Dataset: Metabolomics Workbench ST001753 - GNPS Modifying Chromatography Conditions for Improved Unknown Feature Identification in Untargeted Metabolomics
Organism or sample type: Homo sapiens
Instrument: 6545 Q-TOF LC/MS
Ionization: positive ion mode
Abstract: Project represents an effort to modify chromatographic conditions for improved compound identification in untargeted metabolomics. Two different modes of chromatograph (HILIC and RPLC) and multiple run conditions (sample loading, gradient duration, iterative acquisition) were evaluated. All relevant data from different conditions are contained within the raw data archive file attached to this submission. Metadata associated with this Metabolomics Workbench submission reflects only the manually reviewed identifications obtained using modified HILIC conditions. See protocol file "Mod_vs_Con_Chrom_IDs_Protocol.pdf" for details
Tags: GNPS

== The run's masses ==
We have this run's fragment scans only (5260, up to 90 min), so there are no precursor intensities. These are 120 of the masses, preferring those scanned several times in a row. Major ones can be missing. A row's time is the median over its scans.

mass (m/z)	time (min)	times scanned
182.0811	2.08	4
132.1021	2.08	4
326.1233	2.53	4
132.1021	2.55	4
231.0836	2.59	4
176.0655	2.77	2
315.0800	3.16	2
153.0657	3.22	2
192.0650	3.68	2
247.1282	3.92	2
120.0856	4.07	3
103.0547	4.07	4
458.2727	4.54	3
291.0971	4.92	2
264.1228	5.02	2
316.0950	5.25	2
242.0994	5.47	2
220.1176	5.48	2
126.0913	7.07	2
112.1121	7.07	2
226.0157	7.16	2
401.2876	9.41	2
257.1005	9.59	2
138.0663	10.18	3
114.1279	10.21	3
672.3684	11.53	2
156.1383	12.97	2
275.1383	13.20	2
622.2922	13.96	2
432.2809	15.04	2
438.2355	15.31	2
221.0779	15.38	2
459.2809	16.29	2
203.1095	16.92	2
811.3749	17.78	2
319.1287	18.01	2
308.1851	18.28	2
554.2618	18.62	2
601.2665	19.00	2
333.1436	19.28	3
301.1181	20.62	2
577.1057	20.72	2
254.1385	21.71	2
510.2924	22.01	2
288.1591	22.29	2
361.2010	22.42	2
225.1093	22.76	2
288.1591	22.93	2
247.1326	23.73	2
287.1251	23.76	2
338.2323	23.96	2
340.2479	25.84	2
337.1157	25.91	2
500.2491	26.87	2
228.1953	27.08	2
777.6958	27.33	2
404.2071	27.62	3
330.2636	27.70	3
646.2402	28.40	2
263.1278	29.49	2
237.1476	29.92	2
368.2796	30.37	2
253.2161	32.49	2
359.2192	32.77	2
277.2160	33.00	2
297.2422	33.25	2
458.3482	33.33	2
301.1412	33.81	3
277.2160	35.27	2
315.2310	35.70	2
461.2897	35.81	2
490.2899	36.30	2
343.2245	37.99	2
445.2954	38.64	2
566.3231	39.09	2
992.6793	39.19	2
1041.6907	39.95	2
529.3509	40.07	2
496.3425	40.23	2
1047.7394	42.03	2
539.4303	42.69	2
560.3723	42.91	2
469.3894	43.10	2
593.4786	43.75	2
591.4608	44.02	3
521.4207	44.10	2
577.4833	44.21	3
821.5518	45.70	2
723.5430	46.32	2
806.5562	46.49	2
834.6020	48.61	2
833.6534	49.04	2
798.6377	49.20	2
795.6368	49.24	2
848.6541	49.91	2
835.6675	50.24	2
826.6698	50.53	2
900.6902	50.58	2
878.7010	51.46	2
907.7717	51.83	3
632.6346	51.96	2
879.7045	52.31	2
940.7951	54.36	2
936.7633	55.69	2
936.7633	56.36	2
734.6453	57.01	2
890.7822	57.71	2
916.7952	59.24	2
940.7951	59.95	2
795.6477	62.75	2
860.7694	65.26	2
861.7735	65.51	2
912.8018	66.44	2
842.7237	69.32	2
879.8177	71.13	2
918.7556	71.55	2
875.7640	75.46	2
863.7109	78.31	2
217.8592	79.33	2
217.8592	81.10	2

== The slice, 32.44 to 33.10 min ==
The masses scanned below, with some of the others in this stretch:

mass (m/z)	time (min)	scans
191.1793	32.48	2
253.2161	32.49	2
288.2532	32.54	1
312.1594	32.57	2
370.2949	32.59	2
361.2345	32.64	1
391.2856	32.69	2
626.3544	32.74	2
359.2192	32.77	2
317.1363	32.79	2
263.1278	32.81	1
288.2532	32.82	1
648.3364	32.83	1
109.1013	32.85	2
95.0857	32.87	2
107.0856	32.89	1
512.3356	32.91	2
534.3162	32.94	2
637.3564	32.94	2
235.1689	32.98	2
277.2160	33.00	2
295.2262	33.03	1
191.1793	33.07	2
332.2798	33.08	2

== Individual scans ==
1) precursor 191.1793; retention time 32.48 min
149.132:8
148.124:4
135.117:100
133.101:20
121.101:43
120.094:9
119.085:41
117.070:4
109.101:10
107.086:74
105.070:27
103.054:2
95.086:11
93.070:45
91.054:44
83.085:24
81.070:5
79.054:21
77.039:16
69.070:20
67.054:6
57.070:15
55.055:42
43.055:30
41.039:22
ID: Composition C14H23+; not identified further.
Peak assignments:
- 41.039: C3H5+
- 43.055: C3H7+
- 55.055: C4H7+
- 57.070: C4H9+
- 67.054: C5H7+
- 69.070: C5H9+
- 77.039: C6H5+
- 79.054: C6H7+
- 81.070: C6H9+
- 83.085: C6H11+
- 91.054: C7H7+
- 93.070: C7H9+
- 95.086: C7H11+
- 105.070: C8H9+
- 107.086: C8H11+
- 109.101: C8H13+
- 119.085: C9H11+
- 121.101: C9H13+
- 133.101: C10H13+
- 135.117: C10H15+
- 149.132: C11H17+

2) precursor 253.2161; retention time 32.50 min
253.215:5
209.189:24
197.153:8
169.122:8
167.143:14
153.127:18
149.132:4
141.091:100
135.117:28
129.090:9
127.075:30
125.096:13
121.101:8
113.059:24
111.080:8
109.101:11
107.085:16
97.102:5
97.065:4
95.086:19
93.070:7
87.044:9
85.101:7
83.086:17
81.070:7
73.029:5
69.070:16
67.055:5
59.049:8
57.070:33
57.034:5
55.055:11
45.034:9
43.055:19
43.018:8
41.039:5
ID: C16H29O2+; most likely C16H28O2 as [M+H]+. No structure assigned.
Peak assignments:
- 41.039: C3H5+
- 43.018: C2H3O+
- 43.055: C3H7+
- 45.034: C2H5O+
- 55.055: C4H7+
- 57.034: C3H5O+
- 57.070: C4H9+
- 59.049: C3H7O+
- 67.055: C5H7+
- 69.070: C5H9+
- 73.029: C3H5O2+
- 81.070: C6H9+
- 83.086: C6H11+
- 85.101: C6H13+
- 87.044: C4H7O2+
- 93.070: C7H9+
- 95.086: C7H11+
- 97.102: C7H13+
- 107.085: C8H11+
- 109.101: C8H13+
- 111.080: C7H11O+
- 113.059: C6H9O2+
- 121.101: C9H13+
- 125.096: C8H13O+
- 127.075: C7H11O2+
- 129.090: C7H13O2+
- 135.117: C10H15+
- 141.091: C8H13O2+
- 149.132: C11H17+
- 153.127: C10H17O+
- 167.143: C11H19O+
- 169.122: C10H17O2+
- 197.153: C12H21O2+
- 209.189: C14H25O+
- 253.215: C16H29O2+ precursor

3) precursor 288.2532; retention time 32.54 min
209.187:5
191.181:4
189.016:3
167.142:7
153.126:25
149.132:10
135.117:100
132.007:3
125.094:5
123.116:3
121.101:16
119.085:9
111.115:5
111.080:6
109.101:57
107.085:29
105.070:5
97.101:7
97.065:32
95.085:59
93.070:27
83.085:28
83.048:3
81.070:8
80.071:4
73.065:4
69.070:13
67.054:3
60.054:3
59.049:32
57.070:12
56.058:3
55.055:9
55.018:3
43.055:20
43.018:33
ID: C16H34NO3+; most likely C16H30O3 as [M+NH4]+. No structure assigned.
Peak assignments:
- 43.018: C2H3O+
- 43.055: C3H7+
- 55.055: C4H7+
- 57.070: C4H9+
- 59.049: C3H7O+
- 69.070: C5H9+
- 81.070: C6H9+
- 83.085: C6H11+
- 93.070: C7H9+
- 95.085: C7H11+
- 97.065: C6H9O+
- 97.101: C7H13+
- 105.070: C8H9+
- 107.085: C8H11+
- 109.101: C8H13+
- 111.080: C7H11O+
- 119.085: C9H11+
- 121.101: C9H13+
- 135.117: C10H15+
- 149.132: C11H17+
- 153.126: C10H17O+
Chance of each structure for C16H30O3 [M+NH4]+:
- 0.18 7-(2-hydroxyethoxy)-2,4,7,9-tetramethyldec-5-yn-4-ol, CC(C)CC(C)(O)C#CC(C)(CC(C)C)OCCO
- 0.82 other

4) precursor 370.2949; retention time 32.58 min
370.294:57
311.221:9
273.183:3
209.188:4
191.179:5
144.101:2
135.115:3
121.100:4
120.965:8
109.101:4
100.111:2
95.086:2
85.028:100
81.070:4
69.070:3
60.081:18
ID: Lipid: CAR 14:1 (C21H39NO4, [M+H]+).
Peak assignments:
- 60.081: C3H10N+
- 81.070: C6H9+
- 85.028: C4H5O2+
- 121.100: C9H13+
- 191.179: C14H23+
- 311.221: C18H31O4+
- 370.294: C21H40NO4+ precursor

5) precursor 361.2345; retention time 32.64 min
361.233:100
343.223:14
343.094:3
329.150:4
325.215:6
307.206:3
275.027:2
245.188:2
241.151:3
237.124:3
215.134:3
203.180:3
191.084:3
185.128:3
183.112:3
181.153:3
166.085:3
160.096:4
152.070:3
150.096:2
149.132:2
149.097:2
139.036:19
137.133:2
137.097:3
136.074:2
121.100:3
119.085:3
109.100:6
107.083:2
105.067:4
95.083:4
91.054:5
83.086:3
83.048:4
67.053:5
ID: Ion formula probably C20H34NaO4+.
Peak assignments:
- 67.053: C5H7+
- 83.086: C6H11+
- 91.054: C7H7+
- 109.100: C8H13+
- 119.085: C9H11+
- 137.133: C10H17+
- 139.036: C5H8NaO3+
- 149.132: C11H17+
- 245.188: C17H25O+
- 343.223: C20H32NaO3+
- 361.233: C20H34NaO4+ precursor
Chance of each structure for C20H34O4 [M+Na]+:
- 0.37 11-Deoxy-PGE1, CCCCCC(O)C=CC1CCC(=O)C1CCCCCCC(=O)O
- 0.03 C=C1C(O)CC2C(C)(CO)CC(O)CC2(C)C1CCC(C)=CCO
- 0.60 other

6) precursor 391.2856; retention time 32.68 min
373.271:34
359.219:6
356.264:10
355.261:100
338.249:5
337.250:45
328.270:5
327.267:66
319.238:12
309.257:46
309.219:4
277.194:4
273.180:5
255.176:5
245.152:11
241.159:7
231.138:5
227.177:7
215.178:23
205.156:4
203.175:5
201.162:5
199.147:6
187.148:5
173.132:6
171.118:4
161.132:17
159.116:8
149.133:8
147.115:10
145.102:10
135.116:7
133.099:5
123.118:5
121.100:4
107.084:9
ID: [M+H]+ of C24H38O4. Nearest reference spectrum 12-Ketolithocholic acid, CC(CCC(=O)O)C1CCC2C3CCC4CC(O)CCC4(C)C3CC(=O)C12C; the fit is partial, so an isomer is as likely.
Peak assignments:
- 107.084: C8H11+
- 121.100: C9H13+
- 135.116: C10H15+
- 145.102: C11H13+
- 149.133: C11H17+
- 159.116: C12H15+
- 161.132: C12H17+
- 173.132: C13H17+
- 187.148: C14H19+
- 199.147: C15H19+
- 215.178: C16H23+
- 245.152: C16H21O2+
- 309.257: C23H33+
- 327.267: C23H35O+
- 337.250: C24H33O+
- 355.261: C24H35O2+
- 373.271: C24H37O3+

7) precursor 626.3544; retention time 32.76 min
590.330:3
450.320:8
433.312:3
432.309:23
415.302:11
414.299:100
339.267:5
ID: C32H52NO11+; most likely C32H51NO11 as [M+H]+. No structure assigned. Class: Steroids and steroid derivatives.
Peak assignments:
- 339.267: C24H35O+
- 414.299: C26H40NO3+
- 432.309: C26H42NO4+
- 450.320: C26H44NO5+
Chance of each structure for C32H51NO11 [M+H]+:
- 0.17 CC(CCC(=O)NCC(=O)O)C1CCC2C3CCC4CC(OC5OC(C(=O)O)C(O)C(O)C5O)CCC4(C)C3CC(O)C12C (in silico)
- 0.15 Glycochenodeoxycholic acid 3-glucuronide, CC(CCC(=O)NCC(=O)O)C1CCC2C3C(O)CC4CC(OC5OC(C(=O)O)C(O)C(O)C5O)CCC4(C)C3CCC12C
- 0.68 other

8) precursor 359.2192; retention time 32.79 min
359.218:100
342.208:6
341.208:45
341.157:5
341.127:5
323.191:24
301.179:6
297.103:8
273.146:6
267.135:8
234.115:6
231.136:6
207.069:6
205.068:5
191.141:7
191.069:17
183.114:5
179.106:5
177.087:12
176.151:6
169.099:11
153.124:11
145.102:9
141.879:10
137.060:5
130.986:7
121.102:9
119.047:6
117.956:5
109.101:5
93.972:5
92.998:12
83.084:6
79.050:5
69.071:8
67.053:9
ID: C20H32NaO4+; most likely C20H32O4 as [M+Na]+. No structure assigned.

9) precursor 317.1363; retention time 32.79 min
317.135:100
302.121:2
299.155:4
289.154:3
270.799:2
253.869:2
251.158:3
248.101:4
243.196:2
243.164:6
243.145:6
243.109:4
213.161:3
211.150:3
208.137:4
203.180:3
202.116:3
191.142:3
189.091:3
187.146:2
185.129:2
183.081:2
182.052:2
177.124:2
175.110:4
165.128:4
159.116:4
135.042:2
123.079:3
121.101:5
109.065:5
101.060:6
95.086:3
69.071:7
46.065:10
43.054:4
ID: Low-mass fragments fit 121.101 C9H13+, 109.065 C7H9O+, 101.060 C5H9O2+, 95.086 C7H11+, 46.065 C2H8N+, 43.054 C3H7+. No confident formula. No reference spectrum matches.

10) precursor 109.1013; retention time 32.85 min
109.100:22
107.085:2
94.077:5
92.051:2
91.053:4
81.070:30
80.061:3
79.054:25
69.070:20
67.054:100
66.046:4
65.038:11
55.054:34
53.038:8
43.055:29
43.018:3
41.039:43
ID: Composition C8H13+; not identified further.
Peak assignments:
- 41.039: C3H5+
- 43.055: C3H7+
- 53.038: C4H5+
- 55.054: C4H7+
- 65.038: C5H5+
- 67.054: C5H7+
- 69.070: C5H9+
- 79.054: C6H7+
- 81.070: C6H9+
- 109.100: C8H13+ precursor

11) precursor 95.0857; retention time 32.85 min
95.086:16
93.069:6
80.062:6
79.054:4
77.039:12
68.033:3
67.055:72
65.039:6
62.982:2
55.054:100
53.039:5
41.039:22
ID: Composition C7H11+; not identified further.
Peak assignments:
- 41.039: C3H5+
- 53.039: C4H5+
- 55.054: C4H7+
- 65.039: C5H5+
- 67.055: C5H7+
- 79.054: C6H7+
- 95.086: C7H11+ precursor

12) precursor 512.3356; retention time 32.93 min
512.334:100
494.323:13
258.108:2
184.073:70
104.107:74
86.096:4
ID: Tentatively the lipid LPC 16:0;O (C24H50NO8P, [M+H]+).
Peak assignments:
- 86.096: C5H12N+
- 104.107: C5H14NO+
- 184.073: C5H15NO4P+
- 494.323: C24H49NO7P+
- 512.334: C24H51NO8P+ precursor

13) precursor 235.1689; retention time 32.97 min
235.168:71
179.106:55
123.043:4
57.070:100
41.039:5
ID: [M+H]+ of C15H22O2, probably 3,5-Ditert-butyl-4-hydroxybenzaldehyde, CC(C)(C)c1cc(C=O)cc(C(C)(C)C)c1O.
Peak assignments:
- 41.039: C3H5+
- 57.070: C4H9+ from *C(C)(C)C
- 123.043: C7H7O2+
- 179.106: C11H15O2+ from *c1cc(C=O)cc(C(C)(C)C)c1O
- 235.168: C15H23O2+ precursor
Chance of each structure for C15H22O2 [M+H]+:
- 0.88 3,5-Ditert-butyl-4-hydroxybenzaldehyde, CC(C)(C)c1cc(C=O)cc(C(C)(C)C)c1O
- 0.06 3,5-Di-tert-butylsalicylaldehyde, CC(C)(C)c1cc(C=O)c(O)c(C(C)(C)C)c1
- 0.06 other

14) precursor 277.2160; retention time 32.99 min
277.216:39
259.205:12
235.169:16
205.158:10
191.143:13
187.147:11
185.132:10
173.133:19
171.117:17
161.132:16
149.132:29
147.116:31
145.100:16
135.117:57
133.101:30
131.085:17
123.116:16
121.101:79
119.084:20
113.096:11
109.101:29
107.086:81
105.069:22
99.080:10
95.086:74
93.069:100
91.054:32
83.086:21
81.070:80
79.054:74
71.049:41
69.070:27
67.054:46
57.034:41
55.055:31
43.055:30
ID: Composition C18H29O2+; not identified further.
Peak assignments:
- 43.055: C3H7+
- 55.055: C4H7+
- 57.034: C3H5O+
- 67.054: C5H7+
- 69.070: C5H9+
- 71.049: C4H7O+
- 79.054: C6H7+
- 81.070: C6H9+
- 83.086: C6H11+
- 91.054: C7H7+
- 93.069: C7H9+
- 95.086: C7H11+
- 99.080: C6H11O+
- 105.069: C8H9+
- 107.086: C8H11+
- 109.101: C8H13+
- 113.096: C7H13O+
- 121.101: C9H13+
- 123.116: C9H15+
- 131.085: C10H11+
- 133.101: C10H13+
- 135.117: C10H15+
- 147.116: C11H15+
- 149.132: C11H17+
- 161.132: C12H17+
- 173.133: C13H17+
- 187.147: C14H19+
- 191.143: C13H19O+
- 205.158: C14H21O+
- 235.169: C15H23O2+
- 259.205: C18H27O+
- 277.216: C18H29O2+ precursor

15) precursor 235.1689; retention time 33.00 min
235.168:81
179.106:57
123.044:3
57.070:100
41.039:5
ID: Neutral formula C15H22O2 ([M+H]+); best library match 3,5-Ditert-butyl-4-hydroxybenzaldehyde, SMILES CC(C)(C)c1cc(C=O)cc(C(C)(C)C)c1O. The isomer Petasol (C=C(C)C1CC2(C)C(=CC1=O)CCC(O)C2C) fits about as well.
Peak assignments:
- 57.070: C4H9+
- 123.044: C7H7O2+
- 179.106: C11H15O2+
- 235.168: C15H23O2+ precursor

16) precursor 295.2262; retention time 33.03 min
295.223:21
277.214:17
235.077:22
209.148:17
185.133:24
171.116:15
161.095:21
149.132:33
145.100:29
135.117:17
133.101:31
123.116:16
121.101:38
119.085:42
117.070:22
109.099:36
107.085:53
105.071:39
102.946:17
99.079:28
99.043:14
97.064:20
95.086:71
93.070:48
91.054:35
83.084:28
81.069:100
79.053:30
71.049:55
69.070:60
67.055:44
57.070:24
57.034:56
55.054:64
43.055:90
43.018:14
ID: Composition C18H31O3+; not identified further.
Peak assignments:
- 43.018: C2H3O+
- 43.055: C3H7+
- 55.054: C4H7+
- 57.034: C3H5O+
- 57.070: C4H9+
- 67.055: C5H7+
- 69.070: C5H9+
- 71.049: C4H7O+
- 79.053: C6H7+
- 81.069: C6H9+
- 83.084: C6H11+
- 91.054: C7H7+
- 93.070: C7H9+
- 95.086: C7H11+
- 97.064: C6H9O+
- 99.043: C5H7O2+
- 99.079: C6H11O+
- 107.085: C8H11+
- 117.070: C9H9+
- 119.085: C9H11+
- 121.101: C9H13+
- 123.116: C9H15+
- 133.101: C10H13+
- 135.117: C10H15+
- 149.132: C11H17+
- 295.223: C18H31O3+ precursor

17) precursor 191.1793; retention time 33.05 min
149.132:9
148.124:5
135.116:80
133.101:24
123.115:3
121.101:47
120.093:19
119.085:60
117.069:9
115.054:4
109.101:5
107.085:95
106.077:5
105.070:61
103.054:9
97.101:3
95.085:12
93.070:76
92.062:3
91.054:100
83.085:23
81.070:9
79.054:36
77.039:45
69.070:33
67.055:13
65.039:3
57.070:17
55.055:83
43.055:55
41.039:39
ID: Composition C14H23+; not identified further. May be an in-source fragment.
Peak assignments:
- 41.039: C3H5+
- 43.055: C3H7+
- 55.055: C4H7+
- 57.070: C4H9+
- 67.055: C5H7+
- 69.070: C5H9+
- 77.039: C6H5+
- 79.054: C6H7+
- 81.070: C6H9+
- 83.085: C6H11+
- 91.054: C7H7+
- 93.070: C7H9+
- 95.085: C7H11+
- 105.070: C8H9+
- 107.085: C8H11+
- 109.101: C8H13+
- 119.085: C9H11+
- 120.093: C9H12+•
- 121.101: C9H13+
- 133.101: C10H13+
- 135.116: C10H15+
- 149.132: C11H17+

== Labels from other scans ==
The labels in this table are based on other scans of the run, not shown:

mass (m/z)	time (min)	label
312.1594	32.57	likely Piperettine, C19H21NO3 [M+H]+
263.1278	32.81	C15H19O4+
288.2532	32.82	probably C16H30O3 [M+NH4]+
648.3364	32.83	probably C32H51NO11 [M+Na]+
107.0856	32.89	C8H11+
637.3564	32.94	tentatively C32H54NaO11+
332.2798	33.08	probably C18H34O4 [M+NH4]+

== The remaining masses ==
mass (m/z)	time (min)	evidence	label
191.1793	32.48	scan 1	C14H23+
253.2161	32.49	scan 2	probably C16H28O2 [M+H]+
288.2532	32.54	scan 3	probably C16H30O3 [M+NH4]+
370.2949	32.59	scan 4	CAR 14:1, C21H39NO4 [M+H]+
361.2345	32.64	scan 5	tentatively C20H34NaO4+
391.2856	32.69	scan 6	tentatively 12-Ketolithocholic acid or an isomer, C24H38O4 [M+H]+
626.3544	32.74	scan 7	probably C32H51NO11 [M+H]+
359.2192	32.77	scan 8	probably C20H32O4 [M+Na]+
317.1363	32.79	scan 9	unknown
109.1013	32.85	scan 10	C8H13+
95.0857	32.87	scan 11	C7H11+
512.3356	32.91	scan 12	tentatively LPC 16:0;O, C24H50NO8P [M+H]+
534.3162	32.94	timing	probably [M+Na]+ of the molecule that gives 512.3356 (tentatively LPC 16:0;O)
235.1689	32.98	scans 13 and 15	likely 3,5-Ditert-butyl-4-hydroxybenzaldehyde, C15H22O2 [M+H]+, usually a lab contaminant
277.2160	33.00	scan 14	C18H29O2+
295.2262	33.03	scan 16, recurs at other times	C18H31O3+ (perhaps background, or a peak's tail)
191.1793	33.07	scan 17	C14H23+

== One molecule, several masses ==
- At 32.91 min, 2 masses probably come from one molecule, tentatively LPC 16:0;O (C24H50NO8P): 512.3356 [M+H]+ and 534.3162 [M+Na]+.